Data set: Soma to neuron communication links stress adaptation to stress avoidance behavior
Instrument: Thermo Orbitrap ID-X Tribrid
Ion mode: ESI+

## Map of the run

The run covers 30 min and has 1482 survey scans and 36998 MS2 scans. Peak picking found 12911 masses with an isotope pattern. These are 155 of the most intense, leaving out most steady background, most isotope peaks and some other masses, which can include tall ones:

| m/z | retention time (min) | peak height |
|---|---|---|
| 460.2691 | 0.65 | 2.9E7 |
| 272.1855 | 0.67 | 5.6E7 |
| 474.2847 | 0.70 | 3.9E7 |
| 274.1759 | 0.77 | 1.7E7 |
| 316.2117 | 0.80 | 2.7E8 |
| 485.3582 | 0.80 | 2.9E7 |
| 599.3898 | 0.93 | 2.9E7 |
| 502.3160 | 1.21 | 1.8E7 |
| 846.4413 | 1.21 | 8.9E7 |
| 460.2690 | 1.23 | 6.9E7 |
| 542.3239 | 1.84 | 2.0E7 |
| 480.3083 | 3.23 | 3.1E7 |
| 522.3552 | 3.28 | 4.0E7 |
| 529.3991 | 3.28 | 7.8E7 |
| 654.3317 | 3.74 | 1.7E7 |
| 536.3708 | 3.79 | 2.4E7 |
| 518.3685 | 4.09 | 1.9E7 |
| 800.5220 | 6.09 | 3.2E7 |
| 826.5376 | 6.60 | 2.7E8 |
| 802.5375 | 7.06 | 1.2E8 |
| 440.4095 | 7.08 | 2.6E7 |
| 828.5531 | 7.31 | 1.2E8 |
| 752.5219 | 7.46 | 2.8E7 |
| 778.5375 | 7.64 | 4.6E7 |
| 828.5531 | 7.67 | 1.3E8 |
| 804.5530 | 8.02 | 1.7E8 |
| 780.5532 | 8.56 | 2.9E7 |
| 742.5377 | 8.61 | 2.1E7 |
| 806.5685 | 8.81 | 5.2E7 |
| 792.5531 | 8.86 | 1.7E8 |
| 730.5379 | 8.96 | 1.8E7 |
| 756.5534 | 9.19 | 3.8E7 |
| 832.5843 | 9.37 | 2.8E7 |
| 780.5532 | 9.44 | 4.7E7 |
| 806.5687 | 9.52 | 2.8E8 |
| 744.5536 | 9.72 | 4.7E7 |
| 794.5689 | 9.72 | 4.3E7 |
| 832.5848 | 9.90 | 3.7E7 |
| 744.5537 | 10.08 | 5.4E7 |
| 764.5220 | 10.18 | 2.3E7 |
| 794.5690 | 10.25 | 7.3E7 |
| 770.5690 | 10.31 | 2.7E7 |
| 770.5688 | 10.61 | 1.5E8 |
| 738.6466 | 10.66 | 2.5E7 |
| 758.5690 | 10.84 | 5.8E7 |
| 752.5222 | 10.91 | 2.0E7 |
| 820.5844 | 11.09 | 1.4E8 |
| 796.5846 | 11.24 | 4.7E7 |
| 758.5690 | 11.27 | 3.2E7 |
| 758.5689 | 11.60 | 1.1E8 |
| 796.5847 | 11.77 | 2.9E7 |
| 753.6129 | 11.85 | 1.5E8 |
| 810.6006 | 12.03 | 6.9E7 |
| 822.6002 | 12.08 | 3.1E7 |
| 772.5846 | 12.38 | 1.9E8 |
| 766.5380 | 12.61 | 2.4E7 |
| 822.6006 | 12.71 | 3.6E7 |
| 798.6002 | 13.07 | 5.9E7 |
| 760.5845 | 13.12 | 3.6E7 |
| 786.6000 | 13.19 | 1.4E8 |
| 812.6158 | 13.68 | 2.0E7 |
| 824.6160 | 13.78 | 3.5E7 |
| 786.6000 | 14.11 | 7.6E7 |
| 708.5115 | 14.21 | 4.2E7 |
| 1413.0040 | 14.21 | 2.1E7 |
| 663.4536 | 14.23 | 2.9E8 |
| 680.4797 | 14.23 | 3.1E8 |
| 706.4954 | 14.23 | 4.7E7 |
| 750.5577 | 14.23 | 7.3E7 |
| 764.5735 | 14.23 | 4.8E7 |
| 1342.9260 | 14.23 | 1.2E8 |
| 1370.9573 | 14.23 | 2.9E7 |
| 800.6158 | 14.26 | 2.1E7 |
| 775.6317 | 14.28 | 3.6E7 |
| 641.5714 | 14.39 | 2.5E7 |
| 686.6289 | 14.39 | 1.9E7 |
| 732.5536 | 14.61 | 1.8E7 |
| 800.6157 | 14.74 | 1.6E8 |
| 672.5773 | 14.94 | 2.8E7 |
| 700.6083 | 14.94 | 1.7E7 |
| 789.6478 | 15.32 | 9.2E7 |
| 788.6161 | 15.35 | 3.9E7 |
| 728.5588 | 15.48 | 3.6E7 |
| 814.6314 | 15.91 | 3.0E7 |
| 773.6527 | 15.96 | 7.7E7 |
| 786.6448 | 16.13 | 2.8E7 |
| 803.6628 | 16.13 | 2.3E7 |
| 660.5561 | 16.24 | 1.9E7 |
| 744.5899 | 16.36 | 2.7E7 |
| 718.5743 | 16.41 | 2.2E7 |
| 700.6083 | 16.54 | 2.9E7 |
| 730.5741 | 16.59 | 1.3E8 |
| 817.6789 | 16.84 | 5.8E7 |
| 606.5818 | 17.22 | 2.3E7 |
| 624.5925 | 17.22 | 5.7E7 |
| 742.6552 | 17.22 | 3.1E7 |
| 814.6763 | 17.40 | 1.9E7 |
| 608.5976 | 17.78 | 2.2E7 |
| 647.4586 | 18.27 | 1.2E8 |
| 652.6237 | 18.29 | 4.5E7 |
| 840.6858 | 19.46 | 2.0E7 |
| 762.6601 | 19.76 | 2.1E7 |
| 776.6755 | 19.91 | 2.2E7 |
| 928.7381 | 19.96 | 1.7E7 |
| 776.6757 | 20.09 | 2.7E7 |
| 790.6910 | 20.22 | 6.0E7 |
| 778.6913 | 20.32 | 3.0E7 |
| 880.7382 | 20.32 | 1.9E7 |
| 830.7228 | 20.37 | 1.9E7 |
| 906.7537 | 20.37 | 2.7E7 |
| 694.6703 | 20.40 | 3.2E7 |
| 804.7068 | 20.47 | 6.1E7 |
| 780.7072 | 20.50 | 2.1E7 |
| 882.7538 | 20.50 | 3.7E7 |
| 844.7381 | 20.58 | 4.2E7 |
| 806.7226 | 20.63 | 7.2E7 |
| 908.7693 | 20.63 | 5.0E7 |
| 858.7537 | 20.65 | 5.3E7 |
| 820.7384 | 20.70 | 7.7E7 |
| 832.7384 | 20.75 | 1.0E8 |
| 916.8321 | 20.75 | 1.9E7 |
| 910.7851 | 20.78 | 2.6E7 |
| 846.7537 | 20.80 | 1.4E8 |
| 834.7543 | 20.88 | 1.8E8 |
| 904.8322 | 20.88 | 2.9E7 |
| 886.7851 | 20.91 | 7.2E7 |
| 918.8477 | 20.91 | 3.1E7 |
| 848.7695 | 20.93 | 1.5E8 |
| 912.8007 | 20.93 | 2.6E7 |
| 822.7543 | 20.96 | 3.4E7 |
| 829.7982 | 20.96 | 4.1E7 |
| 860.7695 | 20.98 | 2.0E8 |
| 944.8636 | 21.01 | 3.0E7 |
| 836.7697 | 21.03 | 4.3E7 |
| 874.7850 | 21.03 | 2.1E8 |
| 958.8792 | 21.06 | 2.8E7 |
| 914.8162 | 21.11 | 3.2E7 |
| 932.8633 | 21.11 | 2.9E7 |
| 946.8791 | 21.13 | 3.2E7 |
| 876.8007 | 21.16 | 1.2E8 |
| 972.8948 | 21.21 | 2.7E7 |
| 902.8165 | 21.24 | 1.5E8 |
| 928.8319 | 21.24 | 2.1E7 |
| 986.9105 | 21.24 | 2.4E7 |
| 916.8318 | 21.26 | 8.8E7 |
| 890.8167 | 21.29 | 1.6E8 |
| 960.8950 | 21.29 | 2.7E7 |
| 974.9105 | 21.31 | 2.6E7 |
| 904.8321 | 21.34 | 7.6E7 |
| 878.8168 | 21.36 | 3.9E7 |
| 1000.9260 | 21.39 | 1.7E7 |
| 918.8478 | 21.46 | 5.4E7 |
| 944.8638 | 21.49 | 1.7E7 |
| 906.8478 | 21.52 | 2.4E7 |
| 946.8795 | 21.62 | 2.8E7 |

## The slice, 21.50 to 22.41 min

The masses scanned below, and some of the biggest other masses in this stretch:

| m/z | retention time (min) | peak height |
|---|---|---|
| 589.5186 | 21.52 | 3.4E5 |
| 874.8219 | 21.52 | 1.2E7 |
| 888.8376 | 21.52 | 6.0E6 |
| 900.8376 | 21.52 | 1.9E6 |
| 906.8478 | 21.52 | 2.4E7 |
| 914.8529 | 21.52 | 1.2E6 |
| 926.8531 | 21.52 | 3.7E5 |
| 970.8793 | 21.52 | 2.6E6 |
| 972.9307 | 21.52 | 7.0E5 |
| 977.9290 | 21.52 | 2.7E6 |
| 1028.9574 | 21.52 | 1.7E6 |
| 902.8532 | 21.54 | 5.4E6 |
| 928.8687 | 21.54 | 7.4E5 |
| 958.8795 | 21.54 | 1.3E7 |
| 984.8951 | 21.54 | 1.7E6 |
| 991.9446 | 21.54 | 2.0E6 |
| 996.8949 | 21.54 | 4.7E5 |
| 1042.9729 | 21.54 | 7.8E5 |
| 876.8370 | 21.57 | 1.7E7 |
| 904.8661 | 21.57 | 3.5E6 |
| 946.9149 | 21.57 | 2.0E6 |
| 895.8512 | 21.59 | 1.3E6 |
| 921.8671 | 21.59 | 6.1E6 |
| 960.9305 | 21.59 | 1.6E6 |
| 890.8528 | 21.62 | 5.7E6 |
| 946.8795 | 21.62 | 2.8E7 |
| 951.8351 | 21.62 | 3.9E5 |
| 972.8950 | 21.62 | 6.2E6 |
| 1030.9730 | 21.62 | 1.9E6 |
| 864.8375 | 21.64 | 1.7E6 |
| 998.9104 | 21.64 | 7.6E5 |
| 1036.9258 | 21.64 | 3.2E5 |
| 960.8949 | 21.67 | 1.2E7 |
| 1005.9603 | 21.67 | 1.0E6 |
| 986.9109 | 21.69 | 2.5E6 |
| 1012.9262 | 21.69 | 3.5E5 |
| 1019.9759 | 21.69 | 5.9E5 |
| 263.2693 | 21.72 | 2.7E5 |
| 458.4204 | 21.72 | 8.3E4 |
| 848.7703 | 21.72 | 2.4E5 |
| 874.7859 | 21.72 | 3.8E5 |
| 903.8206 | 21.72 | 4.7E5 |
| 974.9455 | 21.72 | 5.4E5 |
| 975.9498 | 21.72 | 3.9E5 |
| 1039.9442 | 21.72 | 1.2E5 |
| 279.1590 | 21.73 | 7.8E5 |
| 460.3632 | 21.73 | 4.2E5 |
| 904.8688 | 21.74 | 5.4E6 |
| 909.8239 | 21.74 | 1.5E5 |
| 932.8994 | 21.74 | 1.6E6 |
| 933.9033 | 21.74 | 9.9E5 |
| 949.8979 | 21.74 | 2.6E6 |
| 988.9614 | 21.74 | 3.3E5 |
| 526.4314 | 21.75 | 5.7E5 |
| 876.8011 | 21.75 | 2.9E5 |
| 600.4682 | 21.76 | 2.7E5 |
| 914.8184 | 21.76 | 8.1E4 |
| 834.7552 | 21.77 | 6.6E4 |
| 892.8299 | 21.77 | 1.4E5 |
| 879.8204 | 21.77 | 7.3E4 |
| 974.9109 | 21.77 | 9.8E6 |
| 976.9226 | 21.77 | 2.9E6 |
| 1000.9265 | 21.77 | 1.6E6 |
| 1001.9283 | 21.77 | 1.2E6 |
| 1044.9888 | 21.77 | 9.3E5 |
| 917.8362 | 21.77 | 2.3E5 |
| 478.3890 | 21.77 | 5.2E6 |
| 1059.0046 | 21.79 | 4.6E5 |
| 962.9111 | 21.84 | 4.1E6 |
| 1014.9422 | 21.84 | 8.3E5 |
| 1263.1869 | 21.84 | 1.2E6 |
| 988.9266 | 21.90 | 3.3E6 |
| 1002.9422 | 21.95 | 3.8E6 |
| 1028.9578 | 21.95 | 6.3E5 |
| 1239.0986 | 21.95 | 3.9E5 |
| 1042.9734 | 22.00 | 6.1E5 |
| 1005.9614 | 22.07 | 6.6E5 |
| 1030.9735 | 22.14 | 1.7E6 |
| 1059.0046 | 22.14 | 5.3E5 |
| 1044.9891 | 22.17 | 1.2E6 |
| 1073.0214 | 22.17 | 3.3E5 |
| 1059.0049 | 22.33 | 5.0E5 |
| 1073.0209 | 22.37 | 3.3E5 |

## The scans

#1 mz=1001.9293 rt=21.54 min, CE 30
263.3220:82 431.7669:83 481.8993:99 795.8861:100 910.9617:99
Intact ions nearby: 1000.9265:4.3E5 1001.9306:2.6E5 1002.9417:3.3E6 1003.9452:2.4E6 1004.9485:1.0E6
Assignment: Tentative composition C64H122NO6+. The selected precursor is its M+1 isotope peak.

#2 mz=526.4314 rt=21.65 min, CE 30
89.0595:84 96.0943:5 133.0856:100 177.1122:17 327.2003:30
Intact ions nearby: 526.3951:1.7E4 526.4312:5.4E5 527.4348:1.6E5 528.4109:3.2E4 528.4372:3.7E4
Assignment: Ion C27H60NO8+, likely [M+NH4]+ of C27H56O8; structure open. (p = 0.98).
Assigned peaks: m/z 327.2003 C14H31O8+
Candidates for C27H56O8 [M+NH4]+, with the chance of each: CCCCCCCCCCCCCOCCOCCOCCOCCOCCOCCOCCO (0.19) | CCCCCCCCCCCC(C)OCCOCCOCCOCCOCCOCCOCCO (in silico) (0.10) | other (0.71)

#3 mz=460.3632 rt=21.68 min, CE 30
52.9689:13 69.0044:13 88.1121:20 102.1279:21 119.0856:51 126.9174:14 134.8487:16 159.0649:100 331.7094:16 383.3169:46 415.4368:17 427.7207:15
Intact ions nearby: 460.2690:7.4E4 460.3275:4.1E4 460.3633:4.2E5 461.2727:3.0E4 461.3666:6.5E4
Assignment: Composition C25H50NO6+; not identified further. This scan alone may not settle the call. (p = 0.97).
Assigned peaks: m/z 159.0649 C7H11O4+ | m/z 119.0856 C9H11+

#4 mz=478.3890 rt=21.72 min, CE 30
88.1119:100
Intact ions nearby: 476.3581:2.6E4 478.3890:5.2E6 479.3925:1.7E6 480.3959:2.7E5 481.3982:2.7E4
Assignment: Composition C29H52NO4+; not identified further. (p = 0.90). Likely class: Steroids and steroid derivatives. This scan alone may not settle the call.
Assigned peaks: m/z 88.1119 C5H14N+

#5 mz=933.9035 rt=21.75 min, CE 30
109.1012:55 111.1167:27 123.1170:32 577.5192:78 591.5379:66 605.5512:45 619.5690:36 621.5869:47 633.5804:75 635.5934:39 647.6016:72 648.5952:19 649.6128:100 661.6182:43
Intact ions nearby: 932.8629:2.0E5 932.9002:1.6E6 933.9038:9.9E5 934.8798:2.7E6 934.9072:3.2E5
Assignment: Small ions: 123.1170 C9H15+, 111.1167 C8H15+, 109.1012 C8H13+. No formula scored well. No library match.

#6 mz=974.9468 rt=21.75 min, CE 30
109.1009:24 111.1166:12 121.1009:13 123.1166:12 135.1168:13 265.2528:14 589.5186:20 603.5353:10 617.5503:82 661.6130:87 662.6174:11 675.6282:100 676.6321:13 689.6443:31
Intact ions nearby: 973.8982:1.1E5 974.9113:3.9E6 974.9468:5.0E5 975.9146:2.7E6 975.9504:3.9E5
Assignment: Small ions: 135.1168 C10H15+, 123.1166 C9H15+, 121.1009 C9H13+, 111.1166 C8H15+, 109.1009 C8H13+. No formula scored well. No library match. The spectrum may be mixed.

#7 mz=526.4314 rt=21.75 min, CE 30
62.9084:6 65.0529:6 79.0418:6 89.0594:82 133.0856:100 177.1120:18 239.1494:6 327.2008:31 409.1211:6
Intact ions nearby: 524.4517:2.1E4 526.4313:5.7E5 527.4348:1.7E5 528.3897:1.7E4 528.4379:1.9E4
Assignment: Ion C27H60NO8+, likely [M+NH4]+ of C27H56O8; structure open. (p = 0.98).
Assigned peaks: m/z 327.2008 C14H31O8+ | m/z 239.1494 C10H23O6+
Candidates for C27H56O8 [M+NH4]+, with the chance of each: CCCCCCCCCCCCCOCCOCCOCCOCCOCCOCCOCCO (0.19) | CCCCCCCCCCCC(C)OCCOCCOCCOCCOCCOCCOCCO (in silico) (0.10) | other (0.71)

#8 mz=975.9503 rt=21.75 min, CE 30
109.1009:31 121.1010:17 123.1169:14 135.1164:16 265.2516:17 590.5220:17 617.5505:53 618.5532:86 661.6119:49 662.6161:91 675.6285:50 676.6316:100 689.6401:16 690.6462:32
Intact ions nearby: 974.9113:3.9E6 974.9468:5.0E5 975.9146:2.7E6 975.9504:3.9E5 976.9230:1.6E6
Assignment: Small ions: 135.1164 C10H15+, 123.1169 C9H15+, 121.1010 C9H13+, 109.1009 C8H13+. No formula scored well. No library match. The spectrum may be mixed.

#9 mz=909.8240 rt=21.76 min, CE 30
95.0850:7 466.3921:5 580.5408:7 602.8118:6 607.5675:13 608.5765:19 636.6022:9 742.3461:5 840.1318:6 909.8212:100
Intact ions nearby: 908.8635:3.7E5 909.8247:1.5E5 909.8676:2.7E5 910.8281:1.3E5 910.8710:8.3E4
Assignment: Composition C58H110NaO5+; not identified further. This ion alone may not settle the call. The spectrum may be mixed.

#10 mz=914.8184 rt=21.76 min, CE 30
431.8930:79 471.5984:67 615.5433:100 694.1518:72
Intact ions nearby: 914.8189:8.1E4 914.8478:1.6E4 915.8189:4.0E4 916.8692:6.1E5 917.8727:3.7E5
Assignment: Composition C58H108NO6+; not identified further. This scan alone may not settle the call. Some main peaks are unassigned, so the spectrum may be mixed.

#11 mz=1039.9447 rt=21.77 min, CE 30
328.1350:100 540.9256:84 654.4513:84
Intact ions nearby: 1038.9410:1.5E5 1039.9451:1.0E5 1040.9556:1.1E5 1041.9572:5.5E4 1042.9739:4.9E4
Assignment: Tentative composition C67H124NO6+. The selected precursor is its M+1 isotope peak.

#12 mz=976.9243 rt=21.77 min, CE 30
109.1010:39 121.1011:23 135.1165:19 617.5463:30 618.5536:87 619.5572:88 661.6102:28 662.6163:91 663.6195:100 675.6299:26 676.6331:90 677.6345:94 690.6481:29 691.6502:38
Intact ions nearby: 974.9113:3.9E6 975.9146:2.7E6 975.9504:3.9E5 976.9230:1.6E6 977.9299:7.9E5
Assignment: Composition C62H122NO6+; not identified further.

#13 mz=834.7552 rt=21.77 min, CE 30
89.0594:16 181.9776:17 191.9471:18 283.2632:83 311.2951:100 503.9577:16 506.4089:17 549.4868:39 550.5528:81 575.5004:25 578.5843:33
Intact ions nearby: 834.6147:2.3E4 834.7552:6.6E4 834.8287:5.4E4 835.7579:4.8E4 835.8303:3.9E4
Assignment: Composition C52H100NO6+; not identified further. The spectrum may be mixed.

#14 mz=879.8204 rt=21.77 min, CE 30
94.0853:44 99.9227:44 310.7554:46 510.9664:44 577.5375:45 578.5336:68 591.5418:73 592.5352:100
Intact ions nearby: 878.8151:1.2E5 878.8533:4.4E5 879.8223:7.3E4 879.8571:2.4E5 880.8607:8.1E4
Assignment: Composition C55H108NO6+; not identified further. The selected precursor is its M+1 isotope peak. The spectrum may be mixed.

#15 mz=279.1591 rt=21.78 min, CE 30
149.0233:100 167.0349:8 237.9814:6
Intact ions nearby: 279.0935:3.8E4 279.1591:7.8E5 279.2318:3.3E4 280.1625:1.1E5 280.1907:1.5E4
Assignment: Composition C16H23O4+; not identified further. (p = 0.90). Likely class: Benzene and substituted derivatives.
Assigned peaks: m/z 149.0233 C8H5O3+
Candidates for C16H22O4 [M+H]+, with the chance of each: Diisobutyl phthalate, CC(C)COC(=O)c1ccccc1C(=O)OCC(C)C (0.26) | Dibutyl phthalate, CCCCOC(=O)c1ccccc1C(=O)OCCCC (0.08) | Octyl hydrogen phthalate, CCCCCCCCOC(=O)c1ccccc1C(=O)O (0.07) | 2-Methyl butyl propyl phthalate, CCCOC(=O)c1ccccc1C(=O)OCC(C)CC (0.03) | other (0.56)

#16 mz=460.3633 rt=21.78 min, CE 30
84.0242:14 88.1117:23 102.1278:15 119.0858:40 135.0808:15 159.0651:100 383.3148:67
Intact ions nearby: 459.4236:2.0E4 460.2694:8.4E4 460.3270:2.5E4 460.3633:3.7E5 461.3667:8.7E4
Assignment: Composition C25H50NO6+; not identified further. (p = 0.99).
Assigned peaks: m/z 383.3148 C23H43O4+ loss of C2H7NO2 | m/z 159.0651 C7H11O4+ | m/z 135.0808 C9H11O+ | m/z 119.0858 C9H11+

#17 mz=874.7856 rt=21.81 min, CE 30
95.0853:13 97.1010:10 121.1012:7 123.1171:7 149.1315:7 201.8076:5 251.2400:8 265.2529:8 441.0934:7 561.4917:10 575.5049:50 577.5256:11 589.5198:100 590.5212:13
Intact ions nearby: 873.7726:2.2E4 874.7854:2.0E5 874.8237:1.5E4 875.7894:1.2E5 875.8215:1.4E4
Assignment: triacylglycerol; TG 52:3; C55H100O6; [M+NH4]+.
Assigned peaks: m/z 265.2529 C18H33O+ | m/z 149.1315 C11H17+ | m/z 123.1171 C9H15+ | m/z 121.1012 C9H13+ | m/z 97.1010 C7H13+ | m/z 95.0853 C7H11+

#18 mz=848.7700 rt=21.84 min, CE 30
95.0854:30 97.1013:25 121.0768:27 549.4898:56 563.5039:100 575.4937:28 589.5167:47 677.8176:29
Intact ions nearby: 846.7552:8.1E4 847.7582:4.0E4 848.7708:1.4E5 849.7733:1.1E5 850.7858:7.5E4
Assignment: triacylglycerol; TG 50:2; C53H98O6; [M+NH4]+.
Assigned peaks: m/z 589.5167 C38H69O4+ | m/z 563.5039 C36H67O4+ | m/z 97.1013 C7H13+ | m/z 95.0854 C7H11+

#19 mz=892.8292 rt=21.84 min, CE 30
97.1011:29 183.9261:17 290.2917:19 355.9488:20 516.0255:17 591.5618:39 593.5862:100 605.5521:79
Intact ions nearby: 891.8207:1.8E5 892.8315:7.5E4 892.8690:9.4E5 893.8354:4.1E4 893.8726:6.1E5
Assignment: Tentative composition C56H110NO6+. This scan alone may not settle the call. The spectrum may be mixed.

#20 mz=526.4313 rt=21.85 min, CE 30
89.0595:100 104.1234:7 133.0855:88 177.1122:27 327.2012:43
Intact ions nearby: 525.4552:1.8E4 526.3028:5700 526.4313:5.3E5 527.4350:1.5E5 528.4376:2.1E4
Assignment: Ion C27H60NO8+, likely [M+NH4]+ of C27H56O8; structure open. (p = 0.99).
Assigned peaks: m/z 327.2012 C14H31O8+
Candidates for C27H56O8 [M+NH4]+, with the chance of each: CCCCCCCCCCCCCOCCOCCOCCOCCOCCOCCOCCO (0.19) | CCCCCCCCCCCC(C)OCCOCCOCCOCCOCCOCCOCCO (in silico) (0.10) | other (0.71)

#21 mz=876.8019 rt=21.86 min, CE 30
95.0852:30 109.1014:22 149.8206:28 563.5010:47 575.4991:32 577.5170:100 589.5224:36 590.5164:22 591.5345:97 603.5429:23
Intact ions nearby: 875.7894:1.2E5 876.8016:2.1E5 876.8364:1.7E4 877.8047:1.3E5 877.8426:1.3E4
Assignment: Composition C55H106NO6+; not identified further. (p = 1.00). Likely class: Glycerolipids.
Assigned peaks: m/z 591.5345 C38H71O4+ | m/z 577.5170 C37H69O4+ | m/z 563.5010 C36H67O4+ | m/z 109.1014 C8H13+ | m/z 95.0852 C7H11+

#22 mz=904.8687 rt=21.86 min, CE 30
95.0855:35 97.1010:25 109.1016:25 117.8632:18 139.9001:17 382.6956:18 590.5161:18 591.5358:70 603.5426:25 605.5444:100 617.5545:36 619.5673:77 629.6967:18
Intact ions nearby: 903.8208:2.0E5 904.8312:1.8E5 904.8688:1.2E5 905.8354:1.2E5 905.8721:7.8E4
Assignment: Tentative composition C58H114NO5+. The spectrum may be mixed.

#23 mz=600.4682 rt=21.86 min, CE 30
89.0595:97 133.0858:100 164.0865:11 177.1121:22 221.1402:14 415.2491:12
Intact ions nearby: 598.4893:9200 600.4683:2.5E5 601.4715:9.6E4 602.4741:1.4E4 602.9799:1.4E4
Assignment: Likely Polidocanol, CCCCCCCCCCCCOCCOCCOCCOCCOCCOCCOCCOCCOCCO or a close isomer (C30H62O10, [M+NH4]+). (p = 0.72).
Assigned peaks: m/z 221.1402 C13H19NO2+• | m/z 177.1121 C8H17O4+ | m/z 133.0858 C6H13O3+ | m/z 89.0595 C4H9O2+

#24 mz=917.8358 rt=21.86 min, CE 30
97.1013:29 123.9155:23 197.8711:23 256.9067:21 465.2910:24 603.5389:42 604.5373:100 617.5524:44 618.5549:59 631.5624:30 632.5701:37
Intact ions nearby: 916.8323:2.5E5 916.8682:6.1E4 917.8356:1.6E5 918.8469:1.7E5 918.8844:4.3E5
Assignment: Composition C58H110NO6+; not identified further. The selected precursor is its M+1 isotope peak.

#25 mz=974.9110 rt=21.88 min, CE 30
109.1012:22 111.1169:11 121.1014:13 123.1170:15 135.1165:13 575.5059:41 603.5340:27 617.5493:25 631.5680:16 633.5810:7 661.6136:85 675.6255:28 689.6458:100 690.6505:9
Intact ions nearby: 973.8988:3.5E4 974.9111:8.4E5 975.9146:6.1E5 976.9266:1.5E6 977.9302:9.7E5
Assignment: Level 3: TG 59:2 | C62H116O6 | [M+NH4]+.
Assigned peaks: m/z 675.6255 C44H83O4+ | m/z 661.6136 C43H81O4+ | m/z 633.5810 C41H77O4+ | m/z 617.5493 C40H73O4+ | m/z 603.5340 C39H71O4+ | m/z 135.1165 C10H15+ | m/z 123.1170 C9H15+ | m/z 121.1014 C9H13+ | m/z 111.1169 C8H15+ | m/z 109.1012 C8H13+

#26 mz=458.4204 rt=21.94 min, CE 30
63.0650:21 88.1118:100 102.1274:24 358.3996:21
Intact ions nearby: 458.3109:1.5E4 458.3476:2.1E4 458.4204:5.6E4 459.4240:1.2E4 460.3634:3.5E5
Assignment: Tentative composition C27H56NO4+. (p = 0.83).
Assigned peaks: m/z 102.1274 C6H16N+ | m/z 88.1118 C5H14N+

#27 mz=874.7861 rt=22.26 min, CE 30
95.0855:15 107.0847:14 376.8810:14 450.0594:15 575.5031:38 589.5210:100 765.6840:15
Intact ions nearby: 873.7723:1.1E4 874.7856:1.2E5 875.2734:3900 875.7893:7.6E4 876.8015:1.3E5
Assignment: Level 3: TG 52:3 | C55H100O6 | [M+NH4]+.
Assigned peaks: m/z 575.5031 C37H67O4+ | m/z 107.0847 C8H11+ | m/z 95.0855 C7H11+

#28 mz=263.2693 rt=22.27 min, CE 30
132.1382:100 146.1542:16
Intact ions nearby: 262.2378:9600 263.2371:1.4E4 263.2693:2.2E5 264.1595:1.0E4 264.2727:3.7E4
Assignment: Tentative composition C14H35N2O2+. This scan alone may not settle the call. (p = 0.73).
Assigned peaks: m/z 146.1542 C8H20NO+ | m/z 132.1382 C7H18NO+

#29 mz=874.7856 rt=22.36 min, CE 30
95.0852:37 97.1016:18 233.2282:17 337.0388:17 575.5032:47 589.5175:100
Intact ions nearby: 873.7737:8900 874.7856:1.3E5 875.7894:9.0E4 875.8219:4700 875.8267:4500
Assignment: [M+NH4]+ of TG 52:3, C55H100O6 (rule-based lipid annotation). Only the total of carbons and double bonds is known.
Assigned peaks: m/z 589.5175 C38H69O4+ | m/z 575.5032 C37H67O4+ | m/z 97.1016 C7H13+ | m/z 95.0852 C7H11+

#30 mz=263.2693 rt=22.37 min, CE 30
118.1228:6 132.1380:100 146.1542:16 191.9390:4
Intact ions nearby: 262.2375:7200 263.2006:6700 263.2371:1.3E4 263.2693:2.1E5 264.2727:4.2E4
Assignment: Tentative composition C14H35N2O2+. This scan alone may not settle the call. (p = 0.73).
Assigned peaks: m/z 146.1542 C8H20NO+ | m/z 132.1380 C7H18NO+ | m/z 118.1228 C6H16NO+

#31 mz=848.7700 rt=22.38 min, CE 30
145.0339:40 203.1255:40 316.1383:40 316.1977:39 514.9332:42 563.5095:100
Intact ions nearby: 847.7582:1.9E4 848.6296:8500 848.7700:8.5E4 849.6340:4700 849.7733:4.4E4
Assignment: Tentative composition C53H102NO6+. Some main peaks are unassigned, so the spectrum may be mixed.

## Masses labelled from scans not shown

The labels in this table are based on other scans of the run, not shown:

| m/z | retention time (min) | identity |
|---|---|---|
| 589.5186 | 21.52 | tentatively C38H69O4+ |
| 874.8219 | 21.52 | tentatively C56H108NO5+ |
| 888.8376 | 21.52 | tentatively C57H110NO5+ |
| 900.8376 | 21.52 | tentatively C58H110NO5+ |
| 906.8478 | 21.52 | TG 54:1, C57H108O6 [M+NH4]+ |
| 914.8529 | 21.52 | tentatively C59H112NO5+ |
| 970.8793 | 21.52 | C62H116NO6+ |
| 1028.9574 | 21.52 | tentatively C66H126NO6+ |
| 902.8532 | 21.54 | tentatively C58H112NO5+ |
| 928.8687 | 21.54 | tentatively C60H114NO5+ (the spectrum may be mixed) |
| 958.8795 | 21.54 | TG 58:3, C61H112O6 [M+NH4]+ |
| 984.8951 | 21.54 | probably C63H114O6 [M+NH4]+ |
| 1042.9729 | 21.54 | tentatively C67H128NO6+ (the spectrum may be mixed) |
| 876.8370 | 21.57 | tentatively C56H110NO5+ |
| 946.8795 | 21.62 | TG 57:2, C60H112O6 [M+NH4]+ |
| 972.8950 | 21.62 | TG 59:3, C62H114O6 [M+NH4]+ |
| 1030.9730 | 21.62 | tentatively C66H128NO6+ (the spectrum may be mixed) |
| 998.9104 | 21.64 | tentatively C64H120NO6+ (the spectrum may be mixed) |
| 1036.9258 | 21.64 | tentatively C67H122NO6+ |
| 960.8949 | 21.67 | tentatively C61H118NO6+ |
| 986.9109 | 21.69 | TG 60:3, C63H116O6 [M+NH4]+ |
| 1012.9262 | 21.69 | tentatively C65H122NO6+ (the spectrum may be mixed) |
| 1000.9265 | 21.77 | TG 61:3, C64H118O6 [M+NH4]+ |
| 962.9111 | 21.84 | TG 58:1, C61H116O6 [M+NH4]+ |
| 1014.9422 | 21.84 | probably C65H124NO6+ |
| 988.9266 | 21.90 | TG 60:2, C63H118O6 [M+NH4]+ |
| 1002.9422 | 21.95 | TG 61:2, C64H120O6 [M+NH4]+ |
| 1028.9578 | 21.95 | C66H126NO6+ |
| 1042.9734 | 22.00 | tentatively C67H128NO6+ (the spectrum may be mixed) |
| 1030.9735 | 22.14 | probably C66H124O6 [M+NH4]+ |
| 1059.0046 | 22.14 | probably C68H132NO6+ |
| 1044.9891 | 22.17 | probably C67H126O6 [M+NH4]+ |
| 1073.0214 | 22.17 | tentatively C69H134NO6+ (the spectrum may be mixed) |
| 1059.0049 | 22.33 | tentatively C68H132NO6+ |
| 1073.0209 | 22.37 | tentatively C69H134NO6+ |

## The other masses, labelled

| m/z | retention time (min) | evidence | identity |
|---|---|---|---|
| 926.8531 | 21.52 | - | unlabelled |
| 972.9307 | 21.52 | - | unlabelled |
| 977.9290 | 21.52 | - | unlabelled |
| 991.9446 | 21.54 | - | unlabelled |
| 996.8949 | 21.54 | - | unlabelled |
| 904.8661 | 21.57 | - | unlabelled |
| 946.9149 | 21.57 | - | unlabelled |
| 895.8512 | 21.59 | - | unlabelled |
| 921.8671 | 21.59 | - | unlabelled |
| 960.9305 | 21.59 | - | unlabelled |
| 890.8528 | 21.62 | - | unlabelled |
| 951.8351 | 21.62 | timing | probably [M+Na]+ of the molecule that gives 946.8795 (TG 57:2) |
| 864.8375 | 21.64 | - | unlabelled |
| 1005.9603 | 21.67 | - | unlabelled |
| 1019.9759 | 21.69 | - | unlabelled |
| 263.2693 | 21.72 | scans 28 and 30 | tentatively C14H35N2O2+ |
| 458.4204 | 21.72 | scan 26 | tentatively C27H56NO4+ |
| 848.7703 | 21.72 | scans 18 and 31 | TG 50:2, C53H98O6 [M+NH4]+ |
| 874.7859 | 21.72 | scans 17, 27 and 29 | TG 52:3, C55H100O6 [M+NH4]+ |
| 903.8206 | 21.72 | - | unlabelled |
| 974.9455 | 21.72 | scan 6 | unlabelled |
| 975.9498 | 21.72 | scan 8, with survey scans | probably an isotope peak of 974.9455 |
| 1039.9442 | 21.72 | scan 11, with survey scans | probably an isotope peak of 1038.9398 |
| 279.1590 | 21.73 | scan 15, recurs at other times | C16H23O4+ (perhaps background, or a peak's tail) |
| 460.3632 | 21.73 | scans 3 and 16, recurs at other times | probably C25H50NO6+ (perhaps background, or a peak's tail) |
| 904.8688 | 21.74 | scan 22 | tentatively C58H114NO5+ (the spectrum may be mixed) |
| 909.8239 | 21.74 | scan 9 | probably C58H110NaO5+ (the spectrum may be mixed) |
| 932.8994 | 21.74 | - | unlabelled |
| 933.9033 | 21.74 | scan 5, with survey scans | probably an isotope peak of 932.8994 |
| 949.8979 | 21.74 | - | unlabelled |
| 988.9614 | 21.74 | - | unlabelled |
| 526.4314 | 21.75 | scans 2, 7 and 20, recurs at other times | probably C27H56O8 [M+NH4]+ (perhaps background, or a peak's tail) |
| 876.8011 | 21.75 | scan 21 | C55H106NO6+ |
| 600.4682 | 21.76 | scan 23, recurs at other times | likely Polidocanol or an isomer, C30H62O10 [M+NH4]+, usually a lab contaminant (perhaps background, or a peak's tail) |
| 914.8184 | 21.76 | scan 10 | probably C58H108NO6+ (the spectrum may be mixed) |
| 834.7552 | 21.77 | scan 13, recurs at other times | probably C52H100NO6+ (the spectrum may be mixed) (perhaps background, or a peak's tail) |
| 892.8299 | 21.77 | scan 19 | tentatively C56H110NO6+ (the spectrum may be mixed) |
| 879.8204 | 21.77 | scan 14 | perhaps an isotope peak of C55H108NO6+ |
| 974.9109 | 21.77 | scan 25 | TG 59:2, C62H116O6 [M+NH4]+ |
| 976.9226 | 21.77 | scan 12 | probably C62H122NO6+ |
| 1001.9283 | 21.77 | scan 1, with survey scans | probably an isotope peak of 1000.9265 |
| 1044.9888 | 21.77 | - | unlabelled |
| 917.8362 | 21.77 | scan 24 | perhaps an isotope peak of C58H110NO6+ |
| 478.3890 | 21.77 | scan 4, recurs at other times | probably C29H52NO4+ (perhaps background, or a peak's tail) |
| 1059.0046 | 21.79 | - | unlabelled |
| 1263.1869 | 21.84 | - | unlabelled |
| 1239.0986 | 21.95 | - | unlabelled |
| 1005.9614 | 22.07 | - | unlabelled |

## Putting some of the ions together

- At 21.62 min, 2 masses probably come from one molecule, TG 57:2 (C60H112O6): 946.8795 [M+NH4]+ and 951.8351 [M+Na]+.